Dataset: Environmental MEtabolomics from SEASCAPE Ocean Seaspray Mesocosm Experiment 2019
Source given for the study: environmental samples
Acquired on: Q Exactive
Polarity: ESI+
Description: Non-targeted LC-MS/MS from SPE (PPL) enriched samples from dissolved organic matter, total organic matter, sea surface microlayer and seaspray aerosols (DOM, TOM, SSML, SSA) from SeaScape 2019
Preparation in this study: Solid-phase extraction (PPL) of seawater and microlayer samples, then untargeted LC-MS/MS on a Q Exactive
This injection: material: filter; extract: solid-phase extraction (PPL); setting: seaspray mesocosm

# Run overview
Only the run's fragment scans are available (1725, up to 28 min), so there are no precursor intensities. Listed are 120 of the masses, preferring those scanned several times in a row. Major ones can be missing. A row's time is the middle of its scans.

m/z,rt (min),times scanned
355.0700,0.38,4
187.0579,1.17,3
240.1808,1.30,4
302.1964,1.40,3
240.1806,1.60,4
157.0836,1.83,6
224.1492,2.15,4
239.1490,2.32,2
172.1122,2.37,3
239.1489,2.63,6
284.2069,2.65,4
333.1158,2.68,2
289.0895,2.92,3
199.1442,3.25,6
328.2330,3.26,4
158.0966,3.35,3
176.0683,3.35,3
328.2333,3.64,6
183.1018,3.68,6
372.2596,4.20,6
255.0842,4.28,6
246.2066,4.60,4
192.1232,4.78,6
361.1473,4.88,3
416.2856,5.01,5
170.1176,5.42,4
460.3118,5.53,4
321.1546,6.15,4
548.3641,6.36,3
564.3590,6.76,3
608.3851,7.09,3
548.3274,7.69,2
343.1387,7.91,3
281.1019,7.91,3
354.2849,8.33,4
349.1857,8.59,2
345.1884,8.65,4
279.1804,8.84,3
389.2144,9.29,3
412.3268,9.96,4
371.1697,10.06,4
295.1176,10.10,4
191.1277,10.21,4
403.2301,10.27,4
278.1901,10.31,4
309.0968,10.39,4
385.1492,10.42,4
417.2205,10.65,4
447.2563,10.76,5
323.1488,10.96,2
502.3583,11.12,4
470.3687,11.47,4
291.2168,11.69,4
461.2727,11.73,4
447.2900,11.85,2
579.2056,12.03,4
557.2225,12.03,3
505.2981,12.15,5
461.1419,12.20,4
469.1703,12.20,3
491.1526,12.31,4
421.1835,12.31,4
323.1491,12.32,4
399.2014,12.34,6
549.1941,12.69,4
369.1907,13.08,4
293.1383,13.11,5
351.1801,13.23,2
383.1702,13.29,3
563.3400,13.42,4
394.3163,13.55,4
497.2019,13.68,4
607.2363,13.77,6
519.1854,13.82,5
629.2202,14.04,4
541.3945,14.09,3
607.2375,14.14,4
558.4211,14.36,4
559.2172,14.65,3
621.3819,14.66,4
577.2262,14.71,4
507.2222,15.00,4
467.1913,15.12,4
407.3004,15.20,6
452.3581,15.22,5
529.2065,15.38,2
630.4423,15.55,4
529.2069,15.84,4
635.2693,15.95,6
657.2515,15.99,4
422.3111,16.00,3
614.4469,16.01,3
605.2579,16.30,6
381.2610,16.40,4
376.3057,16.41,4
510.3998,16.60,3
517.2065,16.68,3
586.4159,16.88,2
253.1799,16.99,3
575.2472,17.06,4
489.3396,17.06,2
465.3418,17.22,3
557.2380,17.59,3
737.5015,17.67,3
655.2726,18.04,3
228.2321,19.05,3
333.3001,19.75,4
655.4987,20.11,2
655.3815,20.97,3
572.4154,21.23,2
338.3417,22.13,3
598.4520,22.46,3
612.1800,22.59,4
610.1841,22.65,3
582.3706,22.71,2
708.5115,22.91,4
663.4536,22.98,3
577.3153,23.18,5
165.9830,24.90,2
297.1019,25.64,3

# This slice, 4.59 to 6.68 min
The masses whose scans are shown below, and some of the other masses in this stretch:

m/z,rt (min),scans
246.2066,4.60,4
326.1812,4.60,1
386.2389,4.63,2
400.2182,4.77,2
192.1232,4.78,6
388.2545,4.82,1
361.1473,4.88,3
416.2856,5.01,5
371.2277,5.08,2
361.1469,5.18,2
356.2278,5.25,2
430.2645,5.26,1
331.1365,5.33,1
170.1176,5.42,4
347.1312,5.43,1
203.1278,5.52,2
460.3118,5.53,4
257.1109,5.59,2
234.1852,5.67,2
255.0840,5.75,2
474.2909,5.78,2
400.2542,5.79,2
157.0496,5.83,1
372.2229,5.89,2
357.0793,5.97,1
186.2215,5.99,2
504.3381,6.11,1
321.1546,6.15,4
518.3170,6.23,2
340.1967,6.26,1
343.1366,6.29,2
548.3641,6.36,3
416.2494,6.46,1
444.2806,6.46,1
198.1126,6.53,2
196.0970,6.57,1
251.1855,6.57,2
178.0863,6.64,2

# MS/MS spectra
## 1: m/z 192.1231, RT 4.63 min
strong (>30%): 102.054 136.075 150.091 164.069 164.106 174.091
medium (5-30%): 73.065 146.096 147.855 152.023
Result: Best ion formula, uncertain: C8H18NO4+. This scan alone may not settle the call.

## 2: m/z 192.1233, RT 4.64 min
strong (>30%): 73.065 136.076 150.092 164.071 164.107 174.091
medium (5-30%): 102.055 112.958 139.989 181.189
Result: Best ion formula, uncertain: C8H18NO4+. This scan alone may not settle the call.

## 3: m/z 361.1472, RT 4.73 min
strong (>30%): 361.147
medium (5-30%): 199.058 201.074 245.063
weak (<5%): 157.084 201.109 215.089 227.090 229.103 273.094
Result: C14H26NaO9+; most likely C14H26O9 as [M+Na]+. No structure assigned.
Assigned peaks:
- 157.084: C6H14NaO3+
- 199.058: C7H12NaO5+
- 201.074: C7H14NaO5+
- 201.109: C8H18NaO4+
- 215.089: C8H16NaO5+
- 227.090: C9H16NaO5+
- 245.063: C8H14NaO7+
- 273.094: C10H18NaO7+
- 361.147: precursor

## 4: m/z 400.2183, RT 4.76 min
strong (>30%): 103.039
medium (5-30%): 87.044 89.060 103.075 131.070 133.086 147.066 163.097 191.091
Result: Best ion formula, uncertain: C16H34NO10+.
Assigned peaks:
- 87.044: C4H7O2+
- 89.060: C4H9O2+
- 103.039: C4H7O3+
- 103.075: C5H11O2+
- 131.070: C6H11O3+
- 133.086: C6H13O3+
- 147.066: C6H11O4+
- 163.097: C7H15O4+
- 191.091: C8H15O5+

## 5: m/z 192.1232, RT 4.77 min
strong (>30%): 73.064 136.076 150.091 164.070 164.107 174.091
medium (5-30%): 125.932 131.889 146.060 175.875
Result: Best ion formula, uncertain: C8H18NO4+. This scan alone may not settle the call.

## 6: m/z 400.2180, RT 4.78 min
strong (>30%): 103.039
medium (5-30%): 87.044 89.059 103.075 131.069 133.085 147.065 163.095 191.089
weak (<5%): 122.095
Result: Best ion formula, uncertain: C16H34NO10+.
Assigned peaks:
- 87.044: C4H7O2+
- 89.059: C4H9O2+
- 103.039: C4H7O3+
- 103.075: C5H11O2+
- 131.069: C6H11O3+
- 133.085: C6H13O3+
- 147.065: C6H11O4+

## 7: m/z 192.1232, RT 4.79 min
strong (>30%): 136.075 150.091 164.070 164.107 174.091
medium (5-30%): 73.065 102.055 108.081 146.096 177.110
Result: Best ion formula, uncertain: C8H18NO4+. This scan alone may not settle the call.

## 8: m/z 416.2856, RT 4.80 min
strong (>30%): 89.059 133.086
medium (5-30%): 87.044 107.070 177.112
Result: C18H42NO9+; most likely C18H38O9 as [M+NH4]+. No structure assigned.
Chance of each structure for C18H38O9 [M+NH4]+:
- 0.41 3,6,9,12,15,18,21,24-octaoxahexacosan-1-ol, CCOCCOCCOCCOCCOCCOCCOCCOCCO
- 0.59 something else
Assigned peaks:
- 87.044: C4H7O2+
- 89.059: C4H9O2+
- 107.070: C4H11O3+
- 133.086: C6H13O3+
- 177.112: C8H17O4+

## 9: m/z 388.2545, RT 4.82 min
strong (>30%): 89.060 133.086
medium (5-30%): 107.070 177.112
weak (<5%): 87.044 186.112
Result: [M+NH4]+ of C16H34O9: Octaethylene glycol, OCCOCCOCCOCCOCCOCCOCCOCCO. Likely class: Organooxygen compounds.
Chance of each structure for C16H34O9 [M+NH4]+:
- 0.91 Octaethylene glycol, OCCOCCOCCOCCOCCOCCOCCOCCO
- 0.09 something else
Assigned peaks:
- 87.044: C4H7O2+
- 89.060: C4H9O2+ (piece *CCOCCO)
- 107.070: C4H11O3+ (piece *OCCOCCO)
- 133.086: C6H13O3+ (piece *CCOCCOCCO)
- 177.112: C8H17O4+ (piece *CCOCCOCCOCCO)
- 186.112: C9H16NO3+

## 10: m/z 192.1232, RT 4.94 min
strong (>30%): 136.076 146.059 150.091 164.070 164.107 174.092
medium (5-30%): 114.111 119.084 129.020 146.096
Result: Best ion formula, uncertain: C8H18NO4+. This scan alone may not settle the call.

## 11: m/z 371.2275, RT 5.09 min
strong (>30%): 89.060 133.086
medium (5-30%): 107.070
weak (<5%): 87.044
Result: Likely Octaethylene glycol, OCCOCCOCCOCCOCCOCCOCCOCCO (C16H34O9, [M+H]+). Likely class: Organooxygen compounds.
Chance of each structure for C16H34O9 [M+H]+:
- 0.78 Octaethylene glycol, OCCOCCOCCOCCOCCOCCOCCOCCO
- 0.22 something else
Assigned peaks:
- 87.044: C4H7O2+
- 89.060: C4H9O2+ (piece *CCOCCO)
- 107.070: C4H11O3+ (piece *OCCOCCO)
- 133.086: C6H13O3+ (piece *CCOCCOCCO)

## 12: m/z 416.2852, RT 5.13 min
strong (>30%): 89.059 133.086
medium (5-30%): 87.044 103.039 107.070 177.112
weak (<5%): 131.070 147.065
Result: C18H42NO9+; most likely C18H38O9 as [M+NH4]+. No structure assigned.
Chance of each structure for C18H38O9 [M+NH4]+:
- 0.41 3,6,9,12,15,18,21,24-octaoxahexacosan-1-ol, CCOCCOCCOCCOCCOCCOCCOCCOCCO
- 0.59 something else
Assigned peaks:
- 87.044: C4H7O2+
- 89.059: C4H9O2+
- 103.039: C4H7O3+
- 107.070: C4H11O3+
- 131.070: C6H11O3+
- 133.086: C6H13O3+
- 147.065: C6H11O4+
- 177.112: C8H17O4+

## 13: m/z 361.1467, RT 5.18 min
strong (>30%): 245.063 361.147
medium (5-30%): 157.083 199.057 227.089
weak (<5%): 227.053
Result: C14H26NaO9+; most likely C14H26O9 as [M+Na]+. No structure assigned.
Assigned peaks:
- 157.083: C6H14NaO3+
- 199.057: C7H12NaO5+
- 227.053: C8H12NaO6+
- 227.089: C9H16NaO5+
- 245.063: C8H14NaO7+
- 361.147: precursor

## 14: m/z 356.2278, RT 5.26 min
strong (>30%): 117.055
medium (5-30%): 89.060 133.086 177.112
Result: C15H34NO8+; most likely C15H30O8 as [M+NH4]+. No structure assigned. Likely class: Carboxylic acids and derivatives.
Chance of each structure for C15H30O8 [M+NH4]+:
- 0.46 CCOCCOCCOCCOCCOCCOCC(=O)OC
- 0.54 something else
Assigned peaks:
- 89.060: C4H9O2+
- 117.055: C5H9O3+
- 133.086: C6H13O3+
- 177.112: C8H17O4+

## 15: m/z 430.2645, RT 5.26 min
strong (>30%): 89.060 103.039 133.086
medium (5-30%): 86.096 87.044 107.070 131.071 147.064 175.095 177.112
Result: [M+NH4]+ of C18H36O10; best candidate, uncertain: CCOC(=O)COCCOCCOCCOCCOCCOCCOCCO. Likely class: Carboxylic acids and derivatives.
Chance of each structure for C18H36O10 [M+NH4]+:
- 0.69 CCOC(=O)COCCOCCOCCOCCOCCOCCOCCO
- 0.05 COC(=O)CCOCCOCCOCCOCCOCCOCCOCCO
- 0.26 something else
Assigned peaks:
- 87.044: C4H7O2+
- 89.060: C4H9O2+
- 103.039: C4H7O3+
- 107.070: C4H11O3+
- 131.071: C6H11O3+
- 133.086: C6H13O3+
- 147.064: C6H11O4+
- 177.112: C8H17O4+

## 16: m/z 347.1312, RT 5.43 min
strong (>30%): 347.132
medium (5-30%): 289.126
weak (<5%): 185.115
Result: Best ion formula, uncertain: C13H24NaO9+.
Assigned peaks:
- 185.115: C8H18NaO3+
- 289.126: C11H22NaO7+
- 347.132: precursor

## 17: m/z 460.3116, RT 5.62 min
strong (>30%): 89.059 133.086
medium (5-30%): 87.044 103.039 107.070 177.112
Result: [M+NH4]+ of C20H42O10; best candidate, uncertain: PEG-10EO, CCOCCOCCOCCOCCOCCOCCOCCOCCOCCO.
Chance of each structure for C20H42O10 [M+NH4]+:
- 0.52 PEG-10EO, CCOCCOCCOCCOCCOCCOCCOCCOCCOCCO
- 0.48 something else
Assigned peaks:
- 87.044: C4H7O2+
- 89.059: C4H9O2+
- 103.039: C4H7O3+
- 107.070: C4H11O3+
- 133.086: C6H13O3+
- 177.112: C8H17O4+

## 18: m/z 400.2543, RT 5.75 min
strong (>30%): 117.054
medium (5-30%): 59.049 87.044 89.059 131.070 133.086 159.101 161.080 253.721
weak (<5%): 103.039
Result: C17H38NO9+; most likely C17H34O9 as [M+NH4]+. No structure assigned. Likely class: Carboxylic acids and derivatives.
Chance of each structure for C17H34O9 [M+NH4]+:
- 0.50 CCOCCOCCOCCOCCOCCOCCOCC(=O)OC
- 0.14 CCOC(=O)CCOCCOCCOCCOCCOCCOCCO
- 0.36 something else
Assigned peaks:
- 59.049: C3H7O+
- 87.044: C4H7O2+
- 89.059: C4H9O2+
- 103.039: C4H7O3+
- 117.054: C5H9O3+
- 131.070: C6H11O3+
- 133.086: C6H13O3+
- 159.101: C8H15O3+
- 161.080: C7H13O4+

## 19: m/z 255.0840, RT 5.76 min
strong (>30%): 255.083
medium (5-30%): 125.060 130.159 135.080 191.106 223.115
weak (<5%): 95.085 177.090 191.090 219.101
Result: Low-mass fragments fit 125.060 C7H9O2+. Formula: undetermined. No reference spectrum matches.

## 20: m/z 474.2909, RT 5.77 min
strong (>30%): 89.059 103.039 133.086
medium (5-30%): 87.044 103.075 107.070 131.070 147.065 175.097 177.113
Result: C20H44NO11+; most likely C20H40O11 as [M+NH4]+. No structure assigned.
Chance of each structure for C20H40O11 [M+NH4]+:
- 0.19 CCOC(=O)COCCOCCOCCOCCOCCOCCOCCOCCO (in silico)
- 0.81 something else
Assigned peaks:
- 87.044: C4H7O2+
- 89.059: C4H9O2+
- 103.039: C4H7O3+
- 103.075: C5H11O2+
- 107.070: C4H11O3+
- 131.070: C6H11O3+
- 133.086: C6H13O3+
- 147.065: C6H11O4+
- 177.113: C8H17O4+

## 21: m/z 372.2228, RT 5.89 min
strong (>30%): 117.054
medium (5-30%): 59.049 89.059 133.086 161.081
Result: Likely COC(=O)COCCOCCOCCOCCOCCOCCO (C15H30O9, [M+NH4]+). Likely class: Carboxylic acids and derivatives.
Chance of each structure for C15H30O9 [M+NH4]+:
- 0.73 COC(=O)COCCOCCOCCOCCOCCOCCO
- 0.05 O=C(O)CCOCCOCCOCCOCCOCCOCCO
- 0.22 something else
Assigned peaks:
- 59.049: C3H7O+
- 89.059: C4H9O2+ (piece *CCOCCO)
- 117.054: C5H9O3+
- 133.086: C6H13O3+ (piece *CCOCCOCCO)
- 161.081: C7H13O4+

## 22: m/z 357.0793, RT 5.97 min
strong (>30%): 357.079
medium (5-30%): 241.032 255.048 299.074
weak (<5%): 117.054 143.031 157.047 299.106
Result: C13H18NaO10+; most likely C13H18O10 as [M+Na]+. No structure assigned.
Assigned peaks:
- 117.054: C5H9O3+
- 143.031: C4H8NaO4+
- 157.047: C5H10NaO4+
- 241.032: C8H10NaO7+
- 255.048: C9H12NaO7+
- 299.074: C11H16NaO8+
- 357.079: precursor

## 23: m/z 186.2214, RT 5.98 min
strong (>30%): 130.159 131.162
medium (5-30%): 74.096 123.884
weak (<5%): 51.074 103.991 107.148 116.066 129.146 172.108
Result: Ion formula C12H28N+; adduct and structure open. Much of the strong signal is not assigned to this ion.

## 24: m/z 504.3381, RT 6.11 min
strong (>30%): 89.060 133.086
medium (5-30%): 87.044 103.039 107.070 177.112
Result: C22H50NO11+; most likely C22H46O11 as [M+NH4]+. No structure assigned. Likely class: Organooxygen compounds.
Chance of each structure for C22H46O11 [M+NH4]+:
- 0.10 CCOCCOCCOCCOCCOCCOCCOCCOCCOCCOCCO
- 0.07 OCCOCCOCCOCCOCCCCOCCOCCOCCOCCOCCO
- 0.83 something else
Assigned peaks:
- 87.044: C4H7O2+
- 89.060: C4H9O2+
- 103.039: C4H7O3+
- 107.070: C4H11O3+
- 133.086: C6H13O3+
- 177.112: C8H17O4+

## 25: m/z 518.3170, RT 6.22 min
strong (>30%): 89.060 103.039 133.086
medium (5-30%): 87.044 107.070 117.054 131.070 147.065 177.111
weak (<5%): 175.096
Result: C22H48NO12+; most likely C22H44O12 as [M+NH4]+. No structure assigned. Likely class: Carboxylic acids and derivatives.
Chance of each structure for C22H44O12 [M+NH4]+:
- 0.20 CCOC(=O)COCCOCCOCCOCCOCCOCCOCCOCCOCCO (in silico)
- 0.03 COC(=O)CCOCCOCCOCCOCCOCCOCCOCCOCCOCCO
- 0.77 something else
Assigned peaks:
- 87.044: C4H7O2+
- 89.060: C4H9O2+
- 103.039: C4H7O3+
- 107.070: C4H11O3+
- 117.054: C5H9O3+
- 131.070: C6H11O3+
- 133.086: C6H13O3+
- 147.065: C6H11O4+
- 175.096: C8H15O4+
- 177.111: C8H17O4+

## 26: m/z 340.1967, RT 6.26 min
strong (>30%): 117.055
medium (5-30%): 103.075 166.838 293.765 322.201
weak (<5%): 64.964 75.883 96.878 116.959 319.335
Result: Low-mass fragments fit 117.055 C5H9O3+, 103.075 C5H11O2+. Ranked ion formulas (unconfirmed): C14H30NO8+, score 0.17. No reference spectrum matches.

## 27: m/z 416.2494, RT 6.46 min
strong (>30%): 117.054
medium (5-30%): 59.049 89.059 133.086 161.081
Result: Likely COC(=O)COCCOCCOCCOCCOCCOCCOCCO (C17H34O10, [M+NH4]+). Likely class: Carboxylic acids and derivatives.
Chance of each structure for C17H34O10 [M+NH4]+:
- 0.70 COC(=O)COCCOCCOCCOCCOCCOCCOCCO
- 0.04 O=C(O)CCOCCOCCOCCOCCOCCOCCOCCO
- 0.26 something else
Assigned peaks:
- 59.049: C3H7O+
- 89.059: C4H9O2+ (piece *CCOCCO)
- 117.054: C5H9O3+
- 133.086: C6H13O3+ (piece *CCOCCOCCO)
- 161.081: C7H13O4+

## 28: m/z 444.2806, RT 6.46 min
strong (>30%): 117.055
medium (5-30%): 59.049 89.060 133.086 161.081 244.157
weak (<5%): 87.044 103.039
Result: C19H42NO10+; most likely C19H38O10 as [M+NH4]+. No structure assigned. Likely class: Carboxylic acids and derivatives.
Assigned peaks:
- 59.049: C3H7O+
- 87.044: C4H7O2+
- 89.060: C4H9O2+
- 103.039: C4H7O3+
- 117.055: C5H9O3+
- 133.086: C6H13O3+
- 161.081: C7H13O4+

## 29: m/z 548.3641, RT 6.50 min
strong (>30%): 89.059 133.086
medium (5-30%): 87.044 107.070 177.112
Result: C24H54NO12+; most likely C24H50O12 as [M+NH4]+. No structure assigned. Likely class: Organooxygen compounds.
Chance of each structure for C24H50O12 [M+NH4]+:
- 0.13 CCOCCOCCOCCOCCOCCOCCOCCOCCOCCOCCOCCO (in silico)
- 0.87 something else
Assigned peaks:
- 87.044: C4H7O2+
- 89.059: C4H9O2+
- 107.070: C4H11O3+
- 133.086: C6H13O3+
- 177.112: C8H17O4+

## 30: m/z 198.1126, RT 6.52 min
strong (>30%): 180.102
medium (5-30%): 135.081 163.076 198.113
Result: C10H16NO3+; most likely C10H15NO3 as [M+H]+. No structure assigned.
Assigned peaks:
- 135.081: C9H11O+
- 163.076: C10H11O2+
- 180.102: C10H14NO2+
- 198.113: precursor

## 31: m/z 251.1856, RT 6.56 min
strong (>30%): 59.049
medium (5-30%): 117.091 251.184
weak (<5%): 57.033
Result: [M+H]+ of C12H26O5; best candidate, uncertain: Tetrapropylene glycol, CC(O)COC(C)COC(C)COC(C)CO.
Chance of each structure for C12H26O5 [M+H]+:
- 0.53 Tetrapropylene glycol, CC(O)COC(C)COC(C)COC(C)CO
- 0.07 CC(O)COCC(C)OC(C)COCC(C)O
- 0.06 1-[2-[2-(2-hydroxypropoxy)propoxy]propoxy]propan-2-ol, CC(O)COCC(C)OCC(C)OCC(C)O
- 0.04 3-[3-[3-(3-hydroxypropoxy)propoxy]propoxy]propan-1-ol, OCCCOCCCOCCCOCCCO
- 0.30 something else
Assigned peaks:
- 57.033: C3H5O+
- 59.049: C3H7O+
- 117.091: C6H13O2+
- 251.184: precursor

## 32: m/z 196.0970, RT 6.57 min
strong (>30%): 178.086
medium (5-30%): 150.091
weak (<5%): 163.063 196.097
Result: C10H14NO3+; most likely C10H13NO3 as [M+H]+. No structure assigned.
Chance of each structure for C10H13NO3 [M+H]+:
- 0.42 4-hydroxy-3-(propylamino)benzoic acid, CCCNc1cc(C(=O)O)ccc1O
- 0.58 something else
Assigned peaks:
- 150.091: C9H12NO+
- 178.086: C10H12NO2+
- 196.097: precursor

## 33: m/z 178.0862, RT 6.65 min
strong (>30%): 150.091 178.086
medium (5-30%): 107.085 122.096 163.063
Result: Comes out with scan 32, and the two masses fit one molecule, C10H13NO3, as [M+H]+ there and [M+H-H2O]+ here. That would make the ion C10H12NO2+.
Assigned peaks:
- 107.085: C8H11+
- 122.096: C8H12N+
- 150.091: C9H12NO+
- 163.063: C9H9NO2+•
- 178.086: precursor

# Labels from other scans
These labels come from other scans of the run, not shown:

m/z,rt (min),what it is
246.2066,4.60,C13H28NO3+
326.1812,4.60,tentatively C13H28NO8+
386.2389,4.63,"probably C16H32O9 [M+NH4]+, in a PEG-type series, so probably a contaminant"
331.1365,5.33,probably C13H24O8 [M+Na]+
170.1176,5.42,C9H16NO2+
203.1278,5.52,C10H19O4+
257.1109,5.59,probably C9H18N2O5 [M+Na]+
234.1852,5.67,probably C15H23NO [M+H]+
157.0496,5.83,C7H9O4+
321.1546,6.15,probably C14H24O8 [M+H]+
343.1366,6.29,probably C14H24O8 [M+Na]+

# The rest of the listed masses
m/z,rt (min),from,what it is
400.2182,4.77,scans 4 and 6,tentatively C16H34NO10+
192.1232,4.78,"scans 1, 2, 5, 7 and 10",tentatively C8H18NO4+
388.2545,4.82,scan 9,"Octaethylene glycol, C16H34O9 [M+NH4]+, usually a lab contaminant"
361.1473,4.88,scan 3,probably C14H26O9 [M+Na]+
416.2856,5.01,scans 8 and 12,"probably C18H38O9 [M+NH4]+, in a PEG-type series, so probably a contaminant"
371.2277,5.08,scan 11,"likely Octaethylene glycol, C16H34O9 [M+H]+, usually a lab contaminant"
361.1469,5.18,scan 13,probably C14H26O9 [M+Na]+
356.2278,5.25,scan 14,probably C15H30O8 [M+NH4]+
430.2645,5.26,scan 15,"tentatively CCOC(=O)COCCOCCOCCOCCOCCOCCOCCO, C18H36O10 [M+NH4]+, usually a lab contaminant"
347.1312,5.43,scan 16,tentatively C13H24NaO9+
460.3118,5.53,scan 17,"tentatively PEG-10EO, C20H42O10 [M+NH4]+, usually a lab contaminant"
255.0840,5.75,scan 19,unknown
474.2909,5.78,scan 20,"probably C20H40O11 [M+NH4]+, in a PEG-type series, so probably a contaminant"
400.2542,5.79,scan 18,probably C17H34O9 [M+NH4]+
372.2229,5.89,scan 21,"likely COC(=O)COCCOCCOCCOCCOCCOCCO, C15H30O9 [M+NH4]+, usually a lab contaminant"
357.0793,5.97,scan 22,probably C13H18O10 [M+Na]+
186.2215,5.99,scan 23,probably C12H28N+ (the spectrum may be mixed)
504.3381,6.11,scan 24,"probably C22H46O11 [M+NH4]+, in a PEG-type series, so probably a contaminant"
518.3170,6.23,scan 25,"probably C22H44O12 [M+NH4]+, in a PEG-type series, so probably a contaminant"
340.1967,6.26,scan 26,unknown
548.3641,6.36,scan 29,"probably C24H50O12 [M+NH4]+, in a PEG-type series, so probably a contaminant"
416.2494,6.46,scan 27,"likely COC(=O)COCCOCCOCCOCCOCCOCCOCCO, C17H34O10 [M+NH4]+, usually a lab contaminant"
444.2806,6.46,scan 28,probably C19H38O10 [M+NH4]+
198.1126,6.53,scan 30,probably C10H15NO3 [M+H]+
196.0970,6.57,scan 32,probably C10H13NO3 [M+H]+
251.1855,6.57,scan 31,"tentatively Tetrapropylene glycol, C12H26O5 [M+H]+, usually a lab contaminant"
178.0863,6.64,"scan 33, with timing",probably [M+H-H2O]+ of the molecule that gives 196.0970 (C10H13NO3)

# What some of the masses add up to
- At 6.57 min, 2 masses probably come from one molecule, C10H13NO3: 196.0970 [M+H]+ and 178.0863 [M+H-H2O]+.